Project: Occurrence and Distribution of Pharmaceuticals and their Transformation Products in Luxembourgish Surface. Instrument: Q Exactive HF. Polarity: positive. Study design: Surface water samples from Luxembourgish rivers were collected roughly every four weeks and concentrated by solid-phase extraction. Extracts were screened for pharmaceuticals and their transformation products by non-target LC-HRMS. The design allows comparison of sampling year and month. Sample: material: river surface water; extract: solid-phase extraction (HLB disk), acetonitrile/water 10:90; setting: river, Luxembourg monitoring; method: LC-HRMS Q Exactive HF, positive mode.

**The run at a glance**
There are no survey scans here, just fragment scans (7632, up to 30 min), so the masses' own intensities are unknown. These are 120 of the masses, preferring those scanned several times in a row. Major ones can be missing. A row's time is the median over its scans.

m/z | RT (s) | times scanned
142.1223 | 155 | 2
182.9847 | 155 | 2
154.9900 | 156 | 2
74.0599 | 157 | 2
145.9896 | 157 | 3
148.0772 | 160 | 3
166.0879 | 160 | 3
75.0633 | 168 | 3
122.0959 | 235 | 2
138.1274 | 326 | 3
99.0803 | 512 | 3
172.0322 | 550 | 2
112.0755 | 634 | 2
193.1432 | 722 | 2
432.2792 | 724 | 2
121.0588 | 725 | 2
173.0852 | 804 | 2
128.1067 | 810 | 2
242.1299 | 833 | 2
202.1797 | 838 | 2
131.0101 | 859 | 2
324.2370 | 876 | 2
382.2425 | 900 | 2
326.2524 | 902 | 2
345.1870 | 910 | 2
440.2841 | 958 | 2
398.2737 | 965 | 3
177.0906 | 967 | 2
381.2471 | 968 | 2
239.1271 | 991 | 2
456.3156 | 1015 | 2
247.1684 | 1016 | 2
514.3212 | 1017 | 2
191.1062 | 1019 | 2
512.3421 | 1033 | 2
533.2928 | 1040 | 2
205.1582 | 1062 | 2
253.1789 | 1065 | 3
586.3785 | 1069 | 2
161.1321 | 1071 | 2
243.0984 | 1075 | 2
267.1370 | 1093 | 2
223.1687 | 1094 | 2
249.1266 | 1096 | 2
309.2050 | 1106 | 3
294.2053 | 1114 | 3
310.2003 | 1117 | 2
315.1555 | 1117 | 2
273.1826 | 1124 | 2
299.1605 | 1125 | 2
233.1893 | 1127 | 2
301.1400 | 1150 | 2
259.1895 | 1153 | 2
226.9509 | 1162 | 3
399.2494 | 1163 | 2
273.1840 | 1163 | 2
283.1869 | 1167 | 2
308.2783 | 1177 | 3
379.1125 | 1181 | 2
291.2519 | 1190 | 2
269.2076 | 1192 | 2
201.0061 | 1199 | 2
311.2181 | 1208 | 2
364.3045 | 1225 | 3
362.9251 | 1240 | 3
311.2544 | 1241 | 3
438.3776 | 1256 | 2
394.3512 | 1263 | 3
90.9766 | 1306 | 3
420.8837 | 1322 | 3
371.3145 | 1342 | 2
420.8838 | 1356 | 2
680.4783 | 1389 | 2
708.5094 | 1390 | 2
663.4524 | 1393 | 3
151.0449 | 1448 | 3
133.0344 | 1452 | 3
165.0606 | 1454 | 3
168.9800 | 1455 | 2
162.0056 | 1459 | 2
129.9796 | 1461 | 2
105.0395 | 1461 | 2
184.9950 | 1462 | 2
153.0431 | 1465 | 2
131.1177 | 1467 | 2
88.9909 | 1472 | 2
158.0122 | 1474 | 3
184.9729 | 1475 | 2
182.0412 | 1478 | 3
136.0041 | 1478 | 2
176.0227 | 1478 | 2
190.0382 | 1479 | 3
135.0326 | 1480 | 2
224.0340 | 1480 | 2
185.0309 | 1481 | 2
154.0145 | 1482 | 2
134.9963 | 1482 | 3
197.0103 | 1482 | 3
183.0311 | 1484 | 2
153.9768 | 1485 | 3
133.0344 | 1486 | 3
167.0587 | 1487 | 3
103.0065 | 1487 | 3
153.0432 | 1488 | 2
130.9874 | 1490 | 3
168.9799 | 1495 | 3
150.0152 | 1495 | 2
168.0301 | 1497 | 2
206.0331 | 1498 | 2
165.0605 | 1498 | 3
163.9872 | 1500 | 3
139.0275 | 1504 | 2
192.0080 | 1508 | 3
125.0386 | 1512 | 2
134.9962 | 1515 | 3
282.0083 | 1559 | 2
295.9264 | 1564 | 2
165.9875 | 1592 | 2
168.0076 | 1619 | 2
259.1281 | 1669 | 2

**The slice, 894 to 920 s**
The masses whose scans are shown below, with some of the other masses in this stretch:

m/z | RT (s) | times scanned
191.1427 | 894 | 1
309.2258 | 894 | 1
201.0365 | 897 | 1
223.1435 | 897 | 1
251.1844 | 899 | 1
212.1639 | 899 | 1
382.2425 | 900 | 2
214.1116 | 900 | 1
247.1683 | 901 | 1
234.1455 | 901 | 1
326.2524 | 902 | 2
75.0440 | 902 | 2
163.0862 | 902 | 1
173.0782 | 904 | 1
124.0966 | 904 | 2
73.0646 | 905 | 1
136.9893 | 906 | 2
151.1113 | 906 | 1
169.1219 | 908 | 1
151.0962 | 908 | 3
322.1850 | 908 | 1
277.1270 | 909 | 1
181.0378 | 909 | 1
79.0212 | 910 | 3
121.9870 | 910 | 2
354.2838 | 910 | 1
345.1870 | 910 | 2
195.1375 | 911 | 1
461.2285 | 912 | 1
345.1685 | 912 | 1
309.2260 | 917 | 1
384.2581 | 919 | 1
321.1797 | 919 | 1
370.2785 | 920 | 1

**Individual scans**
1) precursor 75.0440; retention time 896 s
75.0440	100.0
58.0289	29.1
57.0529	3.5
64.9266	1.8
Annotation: Likely formula C3H6O2 ([M+H]+, ion C3H7O2+).

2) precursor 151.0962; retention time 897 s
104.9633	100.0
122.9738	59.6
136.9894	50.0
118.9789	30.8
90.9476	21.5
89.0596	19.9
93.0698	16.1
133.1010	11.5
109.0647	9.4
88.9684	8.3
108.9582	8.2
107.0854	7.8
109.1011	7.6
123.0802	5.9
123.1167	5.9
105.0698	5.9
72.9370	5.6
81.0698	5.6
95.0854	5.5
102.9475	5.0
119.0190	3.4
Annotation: Likely formula C6H14O4 ([M+H]+, ion C6H15O4+). Some main peaks are unassigned, so the spectrum may be mixed.

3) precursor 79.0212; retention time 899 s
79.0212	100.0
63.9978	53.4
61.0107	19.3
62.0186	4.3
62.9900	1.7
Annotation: Best structure, with high confidence: Dimethyl sulfoxide, C[S+](C)[O-] (C2H6OS, [M+H]+). Confidence 0.90.
Peak assignments: m/z 79.0212 C2H7OS+ precursor; m/z 61.0107 C2H5S+
Candidates for C2H6OS [M+H]+, with the chance of each: Dimethyl sulfoxide, C[S+](C)[O-]: 90%; something else: 10%

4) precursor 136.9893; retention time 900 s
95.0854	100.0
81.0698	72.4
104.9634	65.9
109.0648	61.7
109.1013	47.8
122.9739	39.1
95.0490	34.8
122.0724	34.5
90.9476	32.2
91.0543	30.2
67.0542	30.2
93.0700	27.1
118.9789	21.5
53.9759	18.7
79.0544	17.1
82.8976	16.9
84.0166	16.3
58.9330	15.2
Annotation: Probably not a sample metabolite as such: iron adduct ion, FeC2H9O3+. Confidence 0.97.

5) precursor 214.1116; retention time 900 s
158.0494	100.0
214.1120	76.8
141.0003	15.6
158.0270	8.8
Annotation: [M+H]+ of C8H15N5S; a weak lead is CSc1nc(N)nc(NC(C)(C)C)n1 or something close to it. Confidence 0.57. Likely class: Triazines.
Candidates for C8H15N5S [M+H]+, with the chance of each: CSc1nc(N)nc(NC(C)(C)C)n1: 32%; something else: 68%

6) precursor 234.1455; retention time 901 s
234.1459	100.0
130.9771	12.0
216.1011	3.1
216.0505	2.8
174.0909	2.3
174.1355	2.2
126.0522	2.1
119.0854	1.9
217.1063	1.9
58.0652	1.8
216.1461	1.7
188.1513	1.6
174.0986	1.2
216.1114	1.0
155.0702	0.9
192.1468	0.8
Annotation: Ion formula C12H21NNaO2+; adduct and structure open. This ion alone may not settle the call.

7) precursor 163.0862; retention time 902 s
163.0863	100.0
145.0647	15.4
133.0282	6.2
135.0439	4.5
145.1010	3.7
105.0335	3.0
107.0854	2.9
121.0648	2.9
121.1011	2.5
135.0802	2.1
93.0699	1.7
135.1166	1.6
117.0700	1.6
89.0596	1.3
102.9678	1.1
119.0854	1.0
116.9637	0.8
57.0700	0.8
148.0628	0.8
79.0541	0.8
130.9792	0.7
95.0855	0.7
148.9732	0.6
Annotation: Likely formula C9H10N2O ([M+H]+, ion C9H11N2O+).

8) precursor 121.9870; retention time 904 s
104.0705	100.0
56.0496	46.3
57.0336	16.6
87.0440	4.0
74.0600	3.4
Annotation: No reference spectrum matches. No confident formula.

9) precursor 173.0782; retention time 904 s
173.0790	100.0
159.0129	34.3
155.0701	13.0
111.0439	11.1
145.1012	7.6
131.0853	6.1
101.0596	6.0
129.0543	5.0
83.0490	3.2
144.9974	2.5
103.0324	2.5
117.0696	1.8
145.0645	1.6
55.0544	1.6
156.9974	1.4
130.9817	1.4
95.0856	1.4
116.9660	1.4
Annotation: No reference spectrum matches. No confident formula.

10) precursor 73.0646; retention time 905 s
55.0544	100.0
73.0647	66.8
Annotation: Likely formula C4H8O ([M+H]+, ion C4H9O+). Confidence 0.95.
Peak assignments: m/z 73.0647 C4H9O+ precursor; m/z 55.0544 C4H7+
Candidates for C4H8O [M+H]+, with the chance of each: Butanone, CCC(C)=O: 47%; 2-methylpropanal, CC(C)C=O: 11%; something else: 42%

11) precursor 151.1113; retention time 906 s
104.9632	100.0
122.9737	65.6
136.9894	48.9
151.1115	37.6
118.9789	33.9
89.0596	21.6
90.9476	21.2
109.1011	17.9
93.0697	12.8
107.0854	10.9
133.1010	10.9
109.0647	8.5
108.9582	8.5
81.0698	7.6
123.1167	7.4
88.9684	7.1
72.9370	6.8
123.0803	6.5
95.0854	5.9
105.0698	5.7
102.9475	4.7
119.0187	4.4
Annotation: Ion formula probably C10H15O+. Some main peaks are unassigned, so the spectrum may be mixed.

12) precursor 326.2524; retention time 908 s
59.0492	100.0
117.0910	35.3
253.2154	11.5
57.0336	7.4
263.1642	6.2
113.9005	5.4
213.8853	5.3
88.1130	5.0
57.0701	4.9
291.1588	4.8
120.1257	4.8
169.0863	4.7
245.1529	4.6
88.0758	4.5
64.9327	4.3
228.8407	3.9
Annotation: Tentatively PPG (5), CC(O)COC(C)COC(C)COC(C)COC(C)CO (C15H32O6, [M+NH4]+). Confidence 0.51. Likely class: Organooxygen compounds.
Peak assignments: m/z 169.0863 C9H13O3+; m/z 117.0910 C6H13O2+; m/z 59.0492 C3H7O+; m/z 57.0701 C4H9+; m/z 57.0336 C3H5O+
Candidates for C15H32O6 [M+NH4]+, with the chance of each: PPG (5), CC(O)COC(C)COC(C)COC(C)COC(C)CO: 51%; something else: 49%

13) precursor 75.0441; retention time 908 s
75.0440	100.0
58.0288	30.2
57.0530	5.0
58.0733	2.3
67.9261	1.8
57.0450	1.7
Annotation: Likely formula C3H6O2 ([M+H]+, ion C3H7O2+).

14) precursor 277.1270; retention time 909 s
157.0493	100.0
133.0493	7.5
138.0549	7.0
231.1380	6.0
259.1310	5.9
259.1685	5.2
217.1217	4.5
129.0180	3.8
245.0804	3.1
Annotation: Tentatively Triethyl citrate, CCOC(=O)CC(O)(CC(=O)OCC)C(=O)OCC (C12H20O7, [M+H]+). Confidence 0.59.
Peak assignments: m/z 157.0493 C7H9O4+; m/z 133.0493 C5H9O4+
Candidates for C12H20O7 [M+H]+, with the chance of each: Triethyl citrate, CCOC(=O)CC(O)(CC(=O)OCC)C(=O)OCC: 59%; diethyl 3-hydroxy-3-(2-methoxyacetyl)pentanedioate, CCOC(=O)CC(O)(CC(=O)OCC)C(=O)COC: 3%; something else: 38%

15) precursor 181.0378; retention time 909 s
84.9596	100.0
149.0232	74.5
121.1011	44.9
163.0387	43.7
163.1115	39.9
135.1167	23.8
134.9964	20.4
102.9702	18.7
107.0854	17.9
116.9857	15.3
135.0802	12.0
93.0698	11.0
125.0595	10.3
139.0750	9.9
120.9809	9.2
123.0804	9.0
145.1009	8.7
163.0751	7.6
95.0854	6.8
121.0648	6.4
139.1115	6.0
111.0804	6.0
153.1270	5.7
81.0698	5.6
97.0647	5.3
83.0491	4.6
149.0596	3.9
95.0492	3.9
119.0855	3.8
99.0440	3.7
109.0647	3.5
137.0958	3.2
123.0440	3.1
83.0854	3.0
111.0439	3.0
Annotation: Probably not a sample metabolite as such: calcium adduct ion, CaC4H13O5+. Confidence 0.87.

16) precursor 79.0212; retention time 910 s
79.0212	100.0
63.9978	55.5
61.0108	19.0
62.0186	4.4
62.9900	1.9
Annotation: Best structure, with high confidence: Dimethyl sulfoxide, C[S+](C)[O-] (C2H6OS, [M+H]+). Confidence 0.90.
Peak assignments: m/z 79.0212 C2H7OS+ precursor; m/z 61.0108 C2H5S+
Candidates for C2H6OS [M+H]+, with the chance of each: Dimethyl sulfoxide, C[S+](C)[O-]: 90%; something else: 10%

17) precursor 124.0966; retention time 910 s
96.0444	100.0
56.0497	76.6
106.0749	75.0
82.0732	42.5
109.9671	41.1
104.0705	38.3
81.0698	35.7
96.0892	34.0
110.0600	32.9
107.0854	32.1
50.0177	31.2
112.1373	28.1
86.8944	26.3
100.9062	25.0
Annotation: Ion formula probably C4H14NO3+. A better scan would help confirm this.

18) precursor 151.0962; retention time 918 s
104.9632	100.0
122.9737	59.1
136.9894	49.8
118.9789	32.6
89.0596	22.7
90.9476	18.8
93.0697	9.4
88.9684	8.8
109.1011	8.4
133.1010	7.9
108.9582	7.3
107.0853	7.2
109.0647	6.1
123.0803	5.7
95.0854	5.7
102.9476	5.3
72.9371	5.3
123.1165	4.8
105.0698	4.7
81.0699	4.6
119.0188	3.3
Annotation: Likely formula C6H14O4 ([M+H]+, ion C6H15O4+). Some main peaks are unassigned, so the spectrum may be mixed.

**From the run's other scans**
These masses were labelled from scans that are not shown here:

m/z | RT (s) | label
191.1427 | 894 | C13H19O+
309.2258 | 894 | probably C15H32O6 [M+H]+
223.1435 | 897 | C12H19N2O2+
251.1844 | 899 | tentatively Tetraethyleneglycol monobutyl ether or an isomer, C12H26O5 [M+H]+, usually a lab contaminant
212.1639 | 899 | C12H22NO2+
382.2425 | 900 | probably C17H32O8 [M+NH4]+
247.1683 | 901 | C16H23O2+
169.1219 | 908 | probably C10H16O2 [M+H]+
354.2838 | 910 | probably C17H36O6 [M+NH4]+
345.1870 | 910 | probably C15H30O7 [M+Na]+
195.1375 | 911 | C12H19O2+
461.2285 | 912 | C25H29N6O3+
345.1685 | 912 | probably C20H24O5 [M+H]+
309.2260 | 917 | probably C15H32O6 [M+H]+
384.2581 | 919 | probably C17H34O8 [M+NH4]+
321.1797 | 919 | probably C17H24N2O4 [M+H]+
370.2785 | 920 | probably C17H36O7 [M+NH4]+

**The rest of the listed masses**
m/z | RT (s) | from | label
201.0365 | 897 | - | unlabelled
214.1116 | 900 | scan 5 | tentatively CSc1nc(N)nc(NC(C)(C)C)n1 or an isomer, C8H15N5S [M+H]+
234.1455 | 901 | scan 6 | probably C12H21NNaO2+
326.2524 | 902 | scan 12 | tentatively PPG (5), C15H32O6 [M+NH4]+, usually a lab contaminant
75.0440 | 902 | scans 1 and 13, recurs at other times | probably C3H6O2 [M+H]+ (perhaps background, or a peak's tail)
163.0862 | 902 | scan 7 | probably C9H10N2O [M+H]+
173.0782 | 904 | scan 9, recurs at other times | unlabelled (perhaps background, or a peak's tail)
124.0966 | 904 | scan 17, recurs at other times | tentatively C4H14NO3+ (perhaps background, or a peak's tail)
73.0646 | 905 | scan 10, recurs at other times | probably C4H8O [M+H]+ (perhaps background, or a peak's tail)
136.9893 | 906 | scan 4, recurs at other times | probably an iron adduct ion (perhaps background, or a peak's tail)
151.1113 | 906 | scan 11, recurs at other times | tentatively C10H15O+ (the spectrum may be mixed) (perhaps background, or a peak's tail)
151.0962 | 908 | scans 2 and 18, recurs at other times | probably C6H14O4 [M+H]+ (the spectrum may be mixed) (perhaps background, or a peak's tail)
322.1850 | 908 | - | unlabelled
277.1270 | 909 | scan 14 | tentatively Triethyl citrate, C12H20O7 [M+H]+, usually a lab contaminant
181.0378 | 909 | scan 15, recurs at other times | probably a calcium adduct ion (perhaps background, or a peak's tail)
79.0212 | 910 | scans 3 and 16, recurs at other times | Dimethyl sulfoxide, C2H6OS [M+H]+, usually a lab contaminant (perhaps background, or a peak's tail)
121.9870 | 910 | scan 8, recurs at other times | unlabelled (perhaps background, or a peak's tail)